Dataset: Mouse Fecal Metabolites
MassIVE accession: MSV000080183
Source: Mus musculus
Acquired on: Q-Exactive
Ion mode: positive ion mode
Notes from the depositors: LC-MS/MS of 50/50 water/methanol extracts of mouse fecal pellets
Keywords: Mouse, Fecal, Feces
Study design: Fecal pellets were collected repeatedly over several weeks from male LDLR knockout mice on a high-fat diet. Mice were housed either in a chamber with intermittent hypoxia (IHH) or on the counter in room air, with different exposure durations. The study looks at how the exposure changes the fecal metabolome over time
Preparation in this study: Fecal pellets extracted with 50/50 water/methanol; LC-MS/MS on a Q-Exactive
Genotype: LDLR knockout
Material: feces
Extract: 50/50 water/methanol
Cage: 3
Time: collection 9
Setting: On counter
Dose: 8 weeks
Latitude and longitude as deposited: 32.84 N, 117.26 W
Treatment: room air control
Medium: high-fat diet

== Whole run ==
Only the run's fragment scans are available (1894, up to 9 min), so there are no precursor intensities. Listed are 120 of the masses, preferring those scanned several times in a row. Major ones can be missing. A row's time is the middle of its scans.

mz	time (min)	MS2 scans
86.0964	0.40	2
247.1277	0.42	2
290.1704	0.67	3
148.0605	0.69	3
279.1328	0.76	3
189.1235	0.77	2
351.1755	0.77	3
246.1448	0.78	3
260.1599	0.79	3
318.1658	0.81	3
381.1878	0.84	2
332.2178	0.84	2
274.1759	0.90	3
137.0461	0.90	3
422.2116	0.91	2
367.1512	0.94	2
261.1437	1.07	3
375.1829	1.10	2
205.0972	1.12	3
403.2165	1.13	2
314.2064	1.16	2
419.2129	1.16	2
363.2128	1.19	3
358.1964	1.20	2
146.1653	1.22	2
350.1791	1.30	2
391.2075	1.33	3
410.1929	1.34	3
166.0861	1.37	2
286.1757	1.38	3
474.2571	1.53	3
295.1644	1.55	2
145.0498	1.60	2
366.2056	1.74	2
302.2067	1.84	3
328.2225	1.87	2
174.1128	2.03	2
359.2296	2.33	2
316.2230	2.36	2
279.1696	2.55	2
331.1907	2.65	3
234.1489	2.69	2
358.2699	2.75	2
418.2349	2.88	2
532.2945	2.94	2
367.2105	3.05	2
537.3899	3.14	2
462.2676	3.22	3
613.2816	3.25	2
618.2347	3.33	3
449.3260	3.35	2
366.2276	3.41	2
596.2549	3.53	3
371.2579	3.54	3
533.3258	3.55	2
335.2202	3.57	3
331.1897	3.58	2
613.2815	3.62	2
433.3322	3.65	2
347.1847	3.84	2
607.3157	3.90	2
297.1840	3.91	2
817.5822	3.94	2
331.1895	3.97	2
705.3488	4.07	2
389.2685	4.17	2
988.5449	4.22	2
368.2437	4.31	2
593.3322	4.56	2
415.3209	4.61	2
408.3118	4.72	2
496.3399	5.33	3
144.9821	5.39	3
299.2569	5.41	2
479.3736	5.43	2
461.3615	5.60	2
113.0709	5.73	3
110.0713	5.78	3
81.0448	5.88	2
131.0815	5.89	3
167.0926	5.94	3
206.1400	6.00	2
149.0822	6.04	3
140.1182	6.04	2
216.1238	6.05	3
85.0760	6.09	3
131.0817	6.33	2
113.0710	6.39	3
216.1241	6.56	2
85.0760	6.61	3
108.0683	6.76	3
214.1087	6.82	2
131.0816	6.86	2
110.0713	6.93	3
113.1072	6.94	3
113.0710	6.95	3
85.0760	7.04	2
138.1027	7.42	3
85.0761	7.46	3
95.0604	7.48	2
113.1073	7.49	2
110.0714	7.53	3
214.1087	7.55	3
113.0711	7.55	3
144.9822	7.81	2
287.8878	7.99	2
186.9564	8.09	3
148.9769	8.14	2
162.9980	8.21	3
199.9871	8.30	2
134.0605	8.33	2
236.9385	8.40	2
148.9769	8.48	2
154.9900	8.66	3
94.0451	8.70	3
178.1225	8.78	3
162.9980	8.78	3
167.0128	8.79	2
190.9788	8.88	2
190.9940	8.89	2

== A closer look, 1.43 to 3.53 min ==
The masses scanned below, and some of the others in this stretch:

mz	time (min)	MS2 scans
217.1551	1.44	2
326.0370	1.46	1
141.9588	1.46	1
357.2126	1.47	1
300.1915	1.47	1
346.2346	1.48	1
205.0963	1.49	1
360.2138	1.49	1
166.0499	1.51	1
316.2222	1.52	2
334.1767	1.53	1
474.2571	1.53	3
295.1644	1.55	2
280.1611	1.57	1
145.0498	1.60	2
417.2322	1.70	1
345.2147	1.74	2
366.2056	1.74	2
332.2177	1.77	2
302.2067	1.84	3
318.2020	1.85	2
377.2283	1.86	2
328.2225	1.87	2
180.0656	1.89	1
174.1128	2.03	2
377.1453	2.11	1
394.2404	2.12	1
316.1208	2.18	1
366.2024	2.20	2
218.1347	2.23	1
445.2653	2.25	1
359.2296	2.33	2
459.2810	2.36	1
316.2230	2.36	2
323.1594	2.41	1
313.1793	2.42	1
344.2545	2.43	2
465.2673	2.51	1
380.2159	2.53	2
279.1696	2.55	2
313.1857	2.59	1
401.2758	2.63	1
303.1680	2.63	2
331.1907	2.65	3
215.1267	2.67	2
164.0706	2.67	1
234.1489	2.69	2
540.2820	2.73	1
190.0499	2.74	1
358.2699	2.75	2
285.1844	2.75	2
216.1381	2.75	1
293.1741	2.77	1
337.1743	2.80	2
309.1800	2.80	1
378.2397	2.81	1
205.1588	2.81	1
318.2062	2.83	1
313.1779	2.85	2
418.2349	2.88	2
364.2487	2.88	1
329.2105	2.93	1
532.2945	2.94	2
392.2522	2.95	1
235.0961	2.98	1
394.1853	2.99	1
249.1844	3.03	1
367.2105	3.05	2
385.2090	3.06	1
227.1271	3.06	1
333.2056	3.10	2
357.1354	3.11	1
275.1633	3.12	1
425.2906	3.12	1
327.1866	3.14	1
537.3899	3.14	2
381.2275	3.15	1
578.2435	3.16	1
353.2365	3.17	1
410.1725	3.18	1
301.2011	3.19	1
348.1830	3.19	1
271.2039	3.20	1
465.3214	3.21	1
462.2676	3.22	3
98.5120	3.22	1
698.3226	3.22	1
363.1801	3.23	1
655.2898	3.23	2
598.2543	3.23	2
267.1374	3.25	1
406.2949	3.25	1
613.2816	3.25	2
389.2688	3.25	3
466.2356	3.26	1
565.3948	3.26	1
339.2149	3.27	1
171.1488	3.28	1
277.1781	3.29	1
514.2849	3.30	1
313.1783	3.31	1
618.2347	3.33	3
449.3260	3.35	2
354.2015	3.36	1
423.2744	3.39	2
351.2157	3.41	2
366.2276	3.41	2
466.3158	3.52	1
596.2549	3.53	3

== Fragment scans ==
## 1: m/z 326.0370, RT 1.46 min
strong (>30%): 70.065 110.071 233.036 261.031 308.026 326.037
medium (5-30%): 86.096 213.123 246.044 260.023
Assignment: [M+H]+ of C11H11N5O3S2, probably Urothion, CSc1c(C(O)CO)sc2nc3nc(N)[nH]c(=O)c3nc12. Class: Pteridines and derivatives.
Peak assignments:
- 326.037 C11H12N5O3S2+ precursor
- 308.026 C11H10N5O2S2+ (H2O lost)
- 261.031 C10H7N5O2S+•
- 260.023 C10H6N5O2S+
- 246.044 C10H8N5OS+ (CH4O2S lost)
- 110.071 C5H8N3+
- 70.065 C4H8N+
Candidates for C11H11N5O3S2 [M+H]+, with the chance of each:
- Urothion, CSc1c(C(O)CO)sc2nc3nc(N)[nH]c(=O)c3nc12 (76%)
- not listed (24%)

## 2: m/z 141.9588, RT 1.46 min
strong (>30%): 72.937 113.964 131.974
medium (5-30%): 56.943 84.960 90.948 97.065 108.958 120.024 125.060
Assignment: Likely inorganic or metal-containing ion.

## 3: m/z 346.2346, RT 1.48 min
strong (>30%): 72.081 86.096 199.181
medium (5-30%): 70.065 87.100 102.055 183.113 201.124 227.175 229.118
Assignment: [M+H]+ of C16H31N3O5; a weak lead is Leu-Thr-Ile, CCC(C)C(NC(=O)C(NC(=O)C(N)CC(C)C)C(C)O)C(=O)O or something close to it. Class: Polypeptides.
Peak assignments:
- 229.118 C10H17N2O4+
- 227.175 C12H23N2O2+
- 201.124 C9H17N2O3+
- 199.181 C11H23N2O+
- 183.113 C9H15N2O2+
- 102.055 C4H8NO2+
- 86.096 C5H12N+
- 72.081 C4H10N+
- 70.065 C4H8N+

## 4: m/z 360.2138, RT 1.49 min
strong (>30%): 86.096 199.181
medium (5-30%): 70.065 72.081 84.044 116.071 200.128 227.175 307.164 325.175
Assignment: [M+H]+ of C16H29N3O6; a weak lead is Leu-Leu-Asp, CC(C)CC(N)C(=O)NC(CC(C)C)C(=O)NC(CC(=O)O)C(=O)O or something close to it.
Peak assignments:
- 325.175 C16H25N2O5+ (H2O + NH3 lost)
- 307.164 C16H23N2O4+ (2 H2O + NH3 lost)
- 227.175 C12H23N2O2+
- 200.128 C10H18NO3+
- 199.181 C11H23N2O+
- 116.071 C5H10NO2+
- 86.096 C5H12N+
- 84.044 C4H6NO+
- 72.081 C4H10N+
- 70.065 C4H8N+
Candidates for C16H29N3O6 [M+H]+, with the chance of each:
- Leu-Leu-Asp, CC(C)CC(N)C(=O)NC(CC(C)C)C(=O)NC(CC(=O)O)C(=O)O (30%)
- Leu-Ile-Asp, CCC(C)C(NC(=O)C(N)CC(C)C)C(=O)NC(CC(=O)O)C(=O)O (7%)
- Ile-Leu-Asp, CCC(C)C(N)C(=O)NC(CC(C)C)C(=O)NC(CC(=O)O)C(=O)O (5%)
- Ile-Ile-Asp, CCC(C)C(N)C(=O)NC(C(=O)NC(CC(=O)O)C(=O)O)C(C)CC (5%)
- not listed (53%)

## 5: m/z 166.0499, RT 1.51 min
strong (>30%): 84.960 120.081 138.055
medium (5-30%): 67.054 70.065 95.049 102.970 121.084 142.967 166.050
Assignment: Ion formula probably C8H8NO3+. The call may need more than this one scan. Some main peaks are unassigned, so the spectrum may be mixed.

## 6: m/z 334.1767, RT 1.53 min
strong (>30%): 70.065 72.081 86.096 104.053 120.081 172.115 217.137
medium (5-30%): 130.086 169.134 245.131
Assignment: Likely formula C14H27N3O4S ([M+H]+, ion C14H28N3O4S+).
Peak assignments:
- 245.131 C11H21N2O2S+ (C3H7NO2 lost)
- 217.137 C10H21N2OS+
- 172.115 C9H18NS+
- 169.134 C9H17N2O+
- 130.086 C6H12NO2+
- 120.081 C8H10N+
- 104.053 C4H10NS+
- 86.096 C5H12N+
- 72.081 C4H10N+
- 70.065 C4H8N+

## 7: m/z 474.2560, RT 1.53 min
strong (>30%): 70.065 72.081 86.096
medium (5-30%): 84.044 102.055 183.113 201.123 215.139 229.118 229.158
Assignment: Likely formula C20H35N5O8 ([M+H]+, ion C20H36N5O8+). A better scan would help confirm this.
Peak assignments:
- 229.158 C16H21O+
- 229.118 C10H17N2O4+
- 215.139 C10H19N2O3+
- 201.123 C9H17N2O3+
- 183.113 C9H15N2O2+
- 102.055 C4H8NO2+
- 86.096 C5H12N+
- 84.044 C4H6NO+
- 72.081 C4H10N+
- 70.065 C4H8N+

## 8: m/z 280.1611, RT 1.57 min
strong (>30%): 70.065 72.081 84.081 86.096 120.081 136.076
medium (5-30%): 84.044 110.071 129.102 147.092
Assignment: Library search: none. Formula: undetermined. Fragments with one fitting formula: 86.096 C5H12N+, 84.081 C5H10N+, 84.044 C4H6NO+, 72.081 C4H10N+, 70.065 C4H8N+.

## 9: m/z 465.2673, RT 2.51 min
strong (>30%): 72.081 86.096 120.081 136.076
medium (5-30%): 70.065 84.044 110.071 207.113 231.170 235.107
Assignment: Likely formula C23H36N4O6 ([M+H]+, ion C23H37N4O6+).
Peak assignments:
- 235.107 C12H15N2O3+
- 231.170 C11H23N2O3+
- 207.113 C11H15N2O2+
- 136.076 C8H10NO+
- 120.081 C8H10N+
- 110.071 C5H8N3+
- 86.096 C5H12N+
- 84.044 C4H6NO+
- 72.081 C4H10N+
- 70.065 C4H8N+

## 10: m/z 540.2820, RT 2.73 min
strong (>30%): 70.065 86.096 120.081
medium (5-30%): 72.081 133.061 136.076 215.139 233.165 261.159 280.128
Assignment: Likely formula C28H37N5O6 ([M+H]+, ion C28H38N5O6+). Class: Polypeptides.
Peak assignments:
- 280.128 C13H18N3O4+
- 261.159 C15H21N2O2+
- 233.165 C14H21N2O+
- 215.139 C10H19N2O3+
- 136.076 C8H10NO+
- 133.061 C4H9N2O3+
- 120.081 C8H10N+
- 86.096 C5H12N+
- 72.081 C4H10N+
- 70.065 C4H8N+
Candidates for C28H37N5O6 [M+H]+, with the chance of each:
- CCC(C)C(N)C(=O)NC(Cc1ccccc1)C(=O)NC(Cc1ccccc1)C(=O)NC(CC(N)=O)C(=O)O (in silico) (17%)
- not listed (83%)

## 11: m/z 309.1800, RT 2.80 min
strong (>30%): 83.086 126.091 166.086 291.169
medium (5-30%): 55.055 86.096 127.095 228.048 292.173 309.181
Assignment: Precursor ion composition C16H25N2O4+; no structure assigned.
Peak assignments:
- 309.181 C16H25N2O4+ precursor
- 291.169 C16H23N2O3+ (H2O lost)
- 166.086 C9H12NO2+
- 126.091 C7H12NO+
- 86.096 C5H12N+
- 83.086 C6H11+
- 55.055 C4H7+

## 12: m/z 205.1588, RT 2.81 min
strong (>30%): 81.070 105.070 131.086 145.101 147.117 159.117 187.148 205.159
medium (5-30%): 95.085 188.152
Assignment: The ion is C14H21O+.
Peak assignments:
- 205.159 C14H21O+ precursor
- 187.148 C14H19+ (H2O lost)
- 159.117 C12H15+ (C2H6O lost)
- 147.117 C11H15+ (C3H6O lost)
- 145.101 C11H13+ (C3H8O lost)
- 131.086 C10H11+ (C4H10O lost)
- 105.070 C8H9+
- 95.085 C7H11+
- 81.070 C6H9+

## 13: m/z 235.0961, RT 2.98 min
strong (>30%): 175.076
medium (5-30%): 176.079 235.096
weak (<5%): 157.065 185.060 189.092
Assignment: The ion is C13H15O4+.
Peak assignments:
- 235.096 C13H15O4+ precursor
- 175.076 C11H11O2+ (C2H4O2 lost)

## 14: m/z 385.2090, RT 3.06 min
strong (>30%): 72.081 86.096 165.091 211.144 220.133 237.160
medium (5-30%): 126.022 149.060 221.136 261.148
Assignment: Ion formula probably C22H29N2O4+.
Peak assignments:
- 261.148 C16H21O3+
- 237.160 C13H21N2O2+
- 220.133 C13H18NO2+
- 211.144 C11H19N2O2+
- 165.091 C10H13O2+
- 149.060 C9H9O2+
- 86.096 C5H12N+
- 72.081 C4H10N+

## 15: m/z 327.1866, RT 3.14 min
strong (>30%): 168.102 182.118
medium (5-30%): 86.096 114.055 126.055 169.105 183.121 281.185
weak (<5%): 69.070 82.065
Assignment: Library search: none. Candidate ion formulas, none certain: C11H27N4O7+, score 0.10; C15H27N4O2S+, score 0.09. Fragments with one fitting formula: 114.055 C5H8NO2+, 86.096 C5H12N+.

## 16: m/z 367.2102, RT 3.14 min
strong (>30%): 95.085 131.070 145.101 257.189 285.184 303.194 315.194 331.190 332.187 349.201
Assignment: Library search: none. Formula: undetermined. Neutral losses: H2O to 349.201, 2 H2O to 331.190, CH2O2 + H2O to 303.194. Fragments with one fitting formula: 145.101 C11H13+, 95.085 C7H11+.

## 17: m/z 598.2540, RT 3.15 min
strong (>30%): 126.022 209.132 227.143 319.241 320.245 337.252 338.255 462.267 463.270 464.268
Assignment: Ion formula probably C26H46NO10S2+. The selected precursor is its M+2 isotope peak.

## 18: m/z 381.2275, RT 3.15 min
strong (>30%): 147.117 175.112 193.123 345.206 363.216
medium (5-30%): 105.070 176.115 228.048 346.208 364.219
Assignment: Likely formula C21H32O6 ([M+H]+, ion C21H33O6+).
Peak assignments:
- 363.216 C21H31O5+ (H2O lost)
- 345.206 C21H29O4+ (2 H2O lost)
- 193.123 C12H17O2+
- 175.112 C12H15O+
- 147.117 C11H15+
- 105.070 C8H9+

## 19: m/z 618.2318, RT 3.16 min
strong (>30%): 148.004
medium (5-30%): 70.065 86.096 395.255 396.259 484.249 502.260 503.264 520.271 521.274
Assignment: [M+Na]+ of C26H45NO10S2; a weak lead is 3-Sulfocholyltaurine, CC(CCC(=O)NCCS(=O)(=O)O)C1CCC2C3C(O)CC4CC(OS(=O)(=O)O)CCC4(C)C3CC(O)C12C or something close to it. Class: Steroids and steroid derivatives.
Peak assignments:
- 520.271 C26H43NNaO6S+ (H2O4S lost)
- 86.096 C5H12N+
- 70.065 C4H8N+
Candidates for C26H45NO10S2 [M+Na]+, with the chance of each:
- 3-Sulfocholyltaurine, CC(CCC(=O)NCCS(=O)(=O)O)C1CCC2C3C(O)CC4CC(OS(=O)(=O)O)CCC4(C)C3CC(O)C12C (14%)
- CC(CCC(=O)NCCS(=O)(=O)O)C1CCC2C3C(OS(=O)(=O)O)CC4CC(O)CCC4(C)C3CC(O)C12C (9%)
- CC(CCC(=O)NCCS(=O)(=O)O)C1CCC2C3C(OS(=O)(=O)O)C(O)C4CC(O)CCC4(C)C3CCC12C (7%)
- not listed (70%)

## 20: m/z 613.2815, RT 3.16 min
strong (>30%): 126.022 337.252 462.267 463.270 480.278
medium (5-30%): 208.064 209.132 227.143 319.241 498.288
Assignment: Comes out with scan 19, and together they fit one molecule, C26H45NO10S2, as [M+Na]+ there and [M+NH4]+ here. [M+NH4]+ of C26H45NO10S2; a weak lead is 3-Sulfocholyltaurine, CC(CCC(=O)NCCS(=O)(=O)O)C1CCC2C3C(O)CC4CC(OS(=O)(=O)O)CCC4(C)C3CC(O)C12C or something close to it. Class: Steroids and steroid derivatives.
Peak assignments:
- 498.288 C23H48NO6S2+
- 227.143 C16H19O+
- 208.064 C7H14NO4S+
- 126.022 C2H8NO3S+
Candidates for C26H45NO10S2 [M+NH4]+, with the chance of each:
- 3-Sulfocholyltaurine, CC(CCC(=O)NCCS(=O)(=O)O)C1CCC2C3C(O)CC4CC(OS(=O)(=O)O)CCC4(C)C3CC(O)C12C (28%)
- CC(CCC(=O)NCCS(=O)(=O)O)C1CCC2C3C(OS(=O)(=O)O)CC4CC(O)CCC4(C)C3CC(O)C12C (14%)
- CC(CCC(=O)NCCS(=O)(=O)O)C1CCC2C3C(O)CC4CC(O)CCC4(C)C3CC(OS(=O)(=O)O)C12C (in silico) (3%)
- not listed (55%)

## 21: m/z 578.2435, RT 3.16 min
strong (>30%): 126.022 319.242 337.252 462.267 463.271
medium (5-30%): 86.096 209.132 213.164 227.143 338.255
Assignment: [M+H-H2O]+ of C26H45NO10S2; a weak lead is 3-Sulfocholyltaurine, CC(CCC(=O)NCCS(=O)(=O)O)C1CCC2C3C(O)CC4CC(OS(=O)(=O)O)CCC4(C)C3CC(O)C12C or something close to it. Class: Steroids and steroid derivatives.
Peak assignments:
- 337.252 C24H33O+
- 319.242 C24H31+
- 227.143 C16H19O+
- 213.164 C16H21+
- 209.132 C16H17+
- 126.022 C2H8NO3S+
- 86.096 C5H12N+
Candidates, with the chance of each:
- 3-Sulfocholyltaurine, CC(CCC(=O)NCCS(=O)(=O)O)C1CCC2C3C(O)CC4CC(OS(=O)(=O)O)CCC4(C)C3CC(O)C12C as [M+H-H2O]+ (20%)
- CC(CCC(=O)NCCS(=O)(=O)O)C1CCC2C3C(OS(=O)(=O)O)CC4CC(O)CCC4(C)C3CC(O)C12C as [M+H-H2O]+ (7%)
- CC(CCC(=O)NCCS(=O)(=O)O)C1CCC2C3C(O)C=C4CC(OS(=O)(=O)O)CCC4(C)C3CCC12C as [M+H]+ (6%)
- not listed (67%)

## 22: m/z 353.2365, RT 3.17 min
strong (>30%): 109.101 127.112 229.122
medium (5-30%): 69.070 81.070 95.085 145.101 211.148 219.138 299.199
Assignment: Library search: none. Formula: undetermined. Fragments with one fitting formula: 145.101 C11H13+, 109.101 C8H13+, 95.085 C7H11+, 81.070 C6H9+, 69.070 C5H9+.

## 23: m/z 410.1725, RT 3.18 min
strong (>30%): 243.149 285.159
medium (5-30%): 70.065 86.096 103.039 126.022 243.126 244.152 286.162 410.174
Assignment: Ion formula probably C19H28N3O5S+.
Peak assignments:
- 410.174 C19H28N3O5S+ precursor
- 285.159 C17H21N2O2+
- 243.149 C15H19N2O+
- 126.022 C2H8NO3S+
- 103.039 C4H7O3+
- 86.096 C5H12N+
- 70.065 C4H8N+

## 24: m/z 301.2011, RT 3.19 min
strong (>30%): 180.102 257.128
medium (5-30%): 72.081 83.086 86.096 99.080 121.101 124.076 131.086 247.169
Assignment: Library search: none. Formula: undetermined. Neutral losses: 3 H2O to 247.169. Fragments with one fitting formula: 121.101 C9H13+, 86.096 C5H12N+, 83.086 C6H11+, 72.081 C4H10N+.

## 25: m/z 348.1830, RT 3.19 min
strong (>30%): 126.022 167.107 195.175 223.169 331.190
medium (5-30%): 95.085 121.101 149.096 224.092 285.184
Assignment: Ion formula probably C16H30NO5S+.
Peak assignments:
- 223.169 C14H23O2+
- 195.175 C13H23O+
- 167.107 C10H15O2+
- 149.096 C10H13O+
- 126.022 C2H8NO3S+
- 121.101 C9H13+
- 95.085 C7H11+

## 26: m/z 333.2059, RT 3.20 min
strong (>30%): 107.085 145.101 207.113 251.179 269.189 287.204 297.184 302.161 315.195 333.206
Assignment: The ion is C20H29O4+.
Peak assignments:
- 333.206 C20H29O4+ precursor
- 315.195 C20H27O3+ (H2O lost)
- 297.184 C20H25O2+ (2 H2O lost)
- 269.189 C19H25O+ (CH2O2 + H2O lost)
- 251.179 C19H23+
- 145.101 C11H13+
- 107.085 C8H11+

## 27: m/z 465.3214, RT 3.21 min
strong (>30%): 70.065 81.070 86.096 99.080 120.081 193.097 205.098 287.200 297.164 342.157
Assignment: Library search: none. Formula: undetermined. Fragments with one fitting formula: 120.081 C8H10N+, 86.096 C5H12N+, 81.070 C6H9+, 70.065 C4H8N+.

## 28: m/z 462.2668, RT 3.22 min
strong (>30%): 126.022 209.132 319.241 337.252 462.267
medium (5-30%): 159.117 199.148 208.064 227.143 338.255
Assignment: Ion formula probably C26H40NO4S+.
Peak assignments:
- 462.267 C26H40NO4S+ precursor
- 337.252 C24H33O+
- 319.241 C24H31+
- 227.143 C16H19O+
- 209.132 C16H17+
- 208.064 C7H14NO4S+
- 199.148 C15H19+
- 159.117 C12H15+
- 126.022 C2H8NO3S+

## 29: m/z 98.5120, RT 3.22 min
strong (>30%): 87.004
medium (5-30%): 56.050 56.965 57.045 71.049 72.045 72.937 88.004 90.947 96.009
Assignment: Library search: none. Formula: undetermined.

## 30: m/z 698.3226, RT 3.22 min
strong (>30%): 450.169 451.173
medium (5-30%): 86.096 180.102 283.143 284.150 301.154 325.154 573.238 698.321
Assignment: Likely formula C35H47N5O8S ([M+H]+, ion C35H48N5O8S+). Class: Tetrapyrroles and derivatives.
Peak assignments:
- 698.321 C35H48N5O8S+ precursor
- 180.102 C10H14NO2+
- 86.096 C5H12N+

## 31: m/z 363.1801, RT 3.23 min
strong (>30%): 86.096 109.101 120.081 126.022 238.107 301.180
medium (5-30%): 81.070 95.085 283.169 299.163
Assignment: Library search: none. Formula: undetermined. Neutral losses: CH2O2 + H2O to 299.163. Fragments with one fitting formula: 120.081 C8H10N+, 109.101 C8H13+, 95.085 C7H11+, 86.096 C5H12N+, 81.070 C6H9+.

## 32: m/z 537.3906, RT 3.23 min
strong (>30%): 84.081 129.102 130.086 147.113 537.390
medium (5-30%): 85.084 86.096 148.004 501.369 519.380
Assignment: Likely formula C30H52N2O6 ([M+H]+, ion C30H53N2O6+). Class: Steroids and steroid derivatives.
Peak assignments:
- 537.390 C30H53N2O6+ precursor
- 519.380 C30H51N2O5+ (H2O lost)
- 501.369 C30H49N2O4+ (2 H2O lost)
- 147.113 C6H15N2O2+
- 130.086 C6H12NO2+
- 129.102 C6H13N2O+
- 86.096 C5H12N+
- 84.081 C5H10N+
Candidates for C30H52N2O6 [M+H]+, with the chance of each:
- Lys-bMCA, CC(CCC(=O)NC(CCCCN)C(=O)O)C1CCC2C3C(O)C(O)C4CC(O)CCC4(C)C3CCC12C (in silico) (7%)
- Lys-CA, CC(CCC(=O)NC(CCCCN)C(=O)O)C1CCC2C3C(O)CC4CC(O)CCC4(C)C3CC(O)C12C (5%)
- not listed (88%)

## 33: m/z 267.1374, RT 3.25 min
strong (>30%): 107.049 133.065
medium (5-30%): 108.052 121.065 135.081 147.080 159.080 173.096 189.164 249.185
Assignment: Likely formula C18H18O2 ([M+H]+, ion C18H19O2+).
Peak assignments:
- 173.096 C12H13O+ (C6H6O lost)
- 159.080 C11H11O+
- 147.080 C10H11O+
- 135.081 C9H11O+
- 133.065 C9H9O+
- 121.065 C8H9O+
- 107.049 C7H7O+
Candidates for C18H18O2 [M+H]+, with the chance of each:
- 4b,5,6,10b,11,12-hexahydrochrysene-2,8-diol, Oc1ccc2c(c1)CCC1c3ccc(O)cc3CCC21 (8%)
- Oc1ccc2c(c1)CCC1(C2)Cc2ccc(O)cc2C1 (5%)
- Oc1ccc2c(c1)CC1(CC2)Cc2ccc(O)cc2C1 (4%)
- not listed (83%)

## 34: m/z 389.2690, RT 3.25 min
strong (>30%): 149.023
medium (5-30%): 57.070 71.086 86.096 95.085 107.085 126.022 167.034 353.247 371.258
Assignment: Level 4: C24H37O4+.
Peak assignments:
- 371.258 C24H35O3+ (H2O lost)
- 353.247 C24H33O2+ (2 H2O lost)
- 167.034 C8H7O4+
- 149.023 C8H5O3+
- 107.085 C8H11+
- 95.085 C7H11+
- 71.086 C5H11+
- 57.070 C4H9+

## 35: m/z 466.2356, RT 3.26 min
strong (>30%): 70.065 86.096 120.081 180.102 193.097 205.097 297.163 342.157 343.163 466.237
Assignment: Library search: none. Formula: undetermined. Fragments with one fitting formula: 120.081 C8H10N+, 86.096 C5H12N+, 70.065 C4H8N+.

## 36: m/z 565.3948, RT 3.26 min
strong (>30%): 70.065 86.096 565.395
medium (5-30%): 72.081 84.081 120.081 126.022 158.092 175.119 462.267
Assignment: [M+H]+ of C30H52N4O6; probably Arg-CA, CC(CCC(=O)NC(CCCNC(=N)N)C(=O)O)C1CCC2C3C(O)CC4CC(O)CCC4(C)C3CC(O)C12C or a near isomer. Class: Steroids and steroid derivatives.
Peak assignments:
- 565.395 C30H53N4O6+ precursor
- 175.119 C6H15N4O2+
- 158.092 C6H12N3O2+
- 120.081 C8H10N+
- 86.096 C5H12N+
- 84.081 C5H10N+
- 72.081 C4H10N+
- 70.065 C4H8N+

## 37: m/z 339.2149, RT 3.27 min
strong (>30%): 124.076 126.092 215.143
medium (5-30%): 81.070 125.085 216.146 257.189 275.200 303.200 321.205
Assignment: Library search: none. Formula: undetermined. Neutral losses: H2O to 321.205, CH2O2 + H2O to 275.200. Fragments with one fitting formula: 81.070 C6H9+.

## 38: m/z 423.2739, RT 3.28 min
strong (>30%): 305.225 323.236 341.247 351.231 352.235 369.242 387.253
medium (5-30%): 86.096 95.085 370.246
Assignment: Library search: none. Formula: undetermined. Neutral losses: 2 H2O to 387.253, 3 H2O to 369.242. Fragments with one fitting formula: 95.085 C7H11+, 86.096 C5H12N+.

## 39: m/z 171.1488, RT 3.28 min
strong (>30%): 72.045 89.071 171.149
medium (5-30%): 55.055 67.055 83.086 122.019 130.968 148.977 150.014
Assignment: Tentatively 3-Cyclohexyl-1,1-dimethylurea, CN(C)C(=O)NC1CCCCC1 (C9H18N2O, [M+H]+).
Peak assignments:
- 171.149 C9H19N2O+ precursor
- 89.071 C3H9N2O+ (C6H10 lost)
- 83.086 C6H11+ (C3H8N2O lost)
- 72.045 C3H6NO+ (C6H13N lost)
- 67.055 C5H7+
- 55.055 C4H7+
Candidates for C9H18N2O [M+H]+, with the chance of each:
- 3-Cyclohexyl-1,1-dimethylurea, CN(C)C(=O)NC1CCCCC1 (61%)
- not listed (39%)

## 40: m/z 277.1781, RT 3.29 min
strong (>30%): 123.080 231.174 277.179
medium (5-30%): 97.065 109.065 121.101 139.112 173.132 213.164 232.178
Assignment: Ion formula probably C17H25O3+. A better scan would help confirm this.
Peak assignments:
- 277.179 C17H25O3+ precursor
- 231.174 C16H23O+ (CH2O2 lost)
- 213.164 C16H21+ (CH2O2 + H2O lost)
- 173.132 C13H17+
- 139.112 C9H15O+
- 123.080 C8H11O+
- 121.101 C9H13+
- 109.065 C7H9O+
- 97.065 C6H9O+

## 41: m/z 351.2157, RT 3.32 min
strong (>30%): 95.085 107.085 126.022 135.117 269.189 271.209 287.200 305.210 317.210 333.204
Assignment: Precursor ion composition C20H31O5+; no structure assigned.
Peak assignments:
- 333.204 C20H29O4+ (H2O lost)
- 305.210 C19H29O3+ (CH2O2 lost)
- 287.200 C19H27O2+ (CH2O2 + H2O lost)
- 269.189 C19H25O+
- 135.117 C10H15+
- 107.085 C8H11+
- 95.085 C7H11+

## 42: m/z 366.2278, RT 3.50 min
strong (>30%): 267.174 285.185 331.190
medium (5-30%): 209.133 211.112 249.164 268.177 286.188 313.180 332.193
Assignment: Likely formula C20H28O5 ([M+NH4]+, ion C20H32NO5+). Class: Prenol lipids.
Peak assignments:
- 331.190 C20H27O4+ (H2O + NH3 lost)
- 313.180 C20H25O3+ (2 H2O + NH3 lost)
- 285.185 C19H25O2+
- 267.174 C19H23O+
- 249.164 C19H21+

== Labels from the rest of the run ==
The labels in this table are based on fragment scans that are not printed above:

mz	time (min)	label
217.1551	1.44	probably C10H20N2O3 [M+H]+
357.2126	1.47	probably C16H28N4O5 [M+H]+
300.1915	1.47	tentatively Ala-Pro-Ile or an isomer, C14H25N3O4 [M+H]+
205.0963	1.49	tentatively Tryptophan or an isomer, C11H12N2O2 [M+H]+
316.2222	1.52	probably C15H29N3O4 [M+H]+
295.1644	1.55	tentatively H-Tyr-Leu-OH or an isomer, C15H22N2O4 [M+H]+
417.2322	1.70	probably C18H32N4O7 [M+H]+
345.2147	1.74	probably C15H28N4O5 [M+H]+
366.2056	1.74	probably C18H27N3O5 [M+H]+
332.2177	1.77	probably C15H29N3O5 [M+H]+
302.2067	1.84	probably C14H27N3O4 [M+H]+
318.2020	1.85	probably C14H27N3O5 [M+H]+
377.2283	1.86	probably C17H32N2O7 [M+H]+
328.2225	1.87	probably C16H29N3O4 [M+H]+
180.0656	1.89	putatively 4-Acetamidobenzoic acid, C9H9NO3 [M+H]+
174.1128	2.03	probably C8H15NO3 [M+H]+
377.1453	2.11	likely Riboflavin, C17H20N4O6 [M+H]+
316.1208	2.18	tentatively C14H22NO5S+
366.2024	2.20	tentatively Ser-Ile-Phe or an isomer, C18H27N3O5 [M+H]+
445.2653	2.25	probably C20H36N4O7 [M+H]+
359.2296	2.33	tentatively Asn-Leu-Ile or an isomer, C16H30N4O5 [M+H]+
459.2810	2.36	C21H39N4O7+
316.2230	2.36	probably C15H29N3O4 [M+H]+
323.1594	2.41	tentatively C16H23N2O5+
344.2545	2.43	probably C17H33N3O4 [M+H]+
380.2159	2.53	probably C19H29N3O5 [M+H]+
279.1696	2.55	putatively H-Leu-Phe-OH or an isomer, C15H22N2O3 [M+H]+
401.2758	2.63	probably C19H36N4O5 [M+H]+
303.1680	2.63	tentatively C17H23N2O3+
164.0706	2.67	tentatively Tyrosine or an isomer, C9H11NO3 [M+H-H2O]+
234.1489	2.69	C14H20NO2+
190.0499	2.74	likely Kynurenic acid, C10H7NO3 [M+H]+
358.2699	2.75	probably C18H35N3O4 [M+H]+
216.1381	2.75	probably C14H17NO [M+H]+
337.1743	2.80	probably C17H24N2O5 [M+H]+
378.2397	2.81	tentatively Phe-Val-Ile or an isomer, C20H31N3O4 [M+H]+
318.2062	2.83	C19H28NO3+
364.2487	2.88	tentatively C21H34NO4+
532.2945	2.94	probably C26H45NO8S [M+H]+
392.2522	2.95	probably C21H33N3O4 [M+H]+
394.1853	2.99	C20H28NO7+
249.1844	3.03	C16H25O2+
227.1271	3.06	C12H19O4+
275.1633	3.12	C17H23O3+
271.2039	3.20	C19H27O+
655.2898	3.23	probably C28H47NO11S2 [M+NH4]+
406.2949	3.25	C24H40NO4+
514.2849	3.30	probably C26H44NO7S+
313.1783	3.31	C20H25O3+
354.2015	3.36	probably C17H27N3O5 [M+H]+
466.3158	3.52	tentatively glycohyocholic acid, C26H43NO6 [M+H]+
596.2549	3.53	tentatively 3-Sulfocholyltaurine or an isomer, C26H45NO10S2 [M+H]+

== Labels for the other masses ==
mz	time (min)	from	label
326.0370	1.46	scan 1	likely Urothion, C11H11N5O3S2 [M+H]+
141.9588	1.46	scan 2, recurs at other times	probably an inorganic or metal-containing ion (perhaps background, or a peak's tail)
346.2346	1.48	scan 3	tentatively Leu-Thr-Ile or an isomer, C16H31N3O5 [M+H]+
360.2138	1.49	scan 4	tentatively Leu-Leu-Asp or an isomer, C16H29N3O6 [M+H]+
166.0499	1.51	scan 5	tentatively C8H8NO3+ (the spectrum may be mixed)
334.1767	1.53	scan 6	probably C14H27N3O4S [M+H]+
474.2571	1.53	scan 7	probably C20H35N5O8 [M+H]+
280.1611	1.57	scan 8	unknown
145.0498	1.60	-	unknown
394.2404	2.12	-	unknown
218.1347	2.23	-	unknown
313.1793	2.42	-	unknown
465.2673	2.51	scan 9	probably C23H36N4O6 [M+H]+
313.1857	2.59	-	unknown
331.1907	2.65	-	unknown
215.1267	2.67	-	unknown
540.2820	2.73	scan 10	probably C28H37N5O6 [M+H]+
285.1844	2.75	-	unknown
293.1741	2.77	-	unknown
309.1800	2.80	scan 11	C16H25N2O4+
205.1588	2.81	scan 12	C14H21O+
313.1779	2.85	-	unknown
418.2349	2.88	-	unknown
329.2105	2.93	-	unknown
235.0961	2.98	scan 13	C13H15O4+
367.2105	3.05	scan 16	unknown
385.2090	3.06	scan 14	tentatively C22H29N2O4+
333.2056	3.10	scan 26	C20H29O4+
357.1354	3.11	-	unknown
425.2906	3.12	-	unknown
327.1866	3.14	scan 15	unknown
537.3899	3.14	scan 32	probably C30H52N2O6 [M+H]+
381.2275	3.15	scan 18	probably C21H32O6 [M+H]+
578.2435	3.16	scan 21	tentatively 3-Sulfocholyltaurine or an isomer, C26H45NO10S2 [M+H-H2O]+
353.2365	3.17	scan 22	unknown
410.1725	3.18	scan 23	tentatively C19H28N3O5S+
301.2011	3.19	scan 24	unknown
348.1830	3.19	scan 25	tentatively C16H30NO5S+
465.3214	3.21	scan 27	unknown
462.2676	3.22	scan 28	tentatively C26H40NO4S+
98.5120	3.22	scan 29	unknown
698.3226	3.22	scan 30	probably C35H47N5O8S [M+H]+
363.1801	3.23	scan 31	unknown
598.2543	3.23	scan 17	perhaps an isotope peak of C26H46NO10S2+
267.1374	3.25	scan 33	probably C18H18O2 [M+H]+
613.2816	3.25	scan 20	tentatively 3-Sulfocholyltaurine or an isomer, C26H45NO10S2 [M+NH4]+
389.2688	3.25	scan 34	C24H37O4+
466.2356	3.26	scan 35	unknown
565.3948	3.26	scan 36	likely Arg-CA or an isomer, C30H52N4O6 [M+H]+
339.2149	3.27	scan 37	unknown
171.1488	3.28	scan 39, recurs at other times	tentatively 3-Cyclohexyl-1,1-dimethylurea, C9H18N2O [M+H]+ (perhaps background, or a peak's tail)
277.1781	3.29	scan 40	tentatively C17H25O3+
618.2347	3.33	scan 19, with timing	probably [M+Na]+ of the molecule that gives 613.2816 (tentatively 3-Sulfocholyltaurine or an isomer)
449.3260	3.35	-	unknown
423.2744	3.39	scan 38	unknown
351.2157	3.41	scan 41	C20H31O5+
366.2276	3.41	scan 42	probably C20H28O5 [M+NH4]+

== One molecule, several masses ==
- At 3.25 min, 2 masses probably come from one molecule, tentatively 3-Sulfocholyltaurine or an isomer (C26H45NO10S2): 613.2816 [M+NH4]+ and 618.2347 [M+Na]+.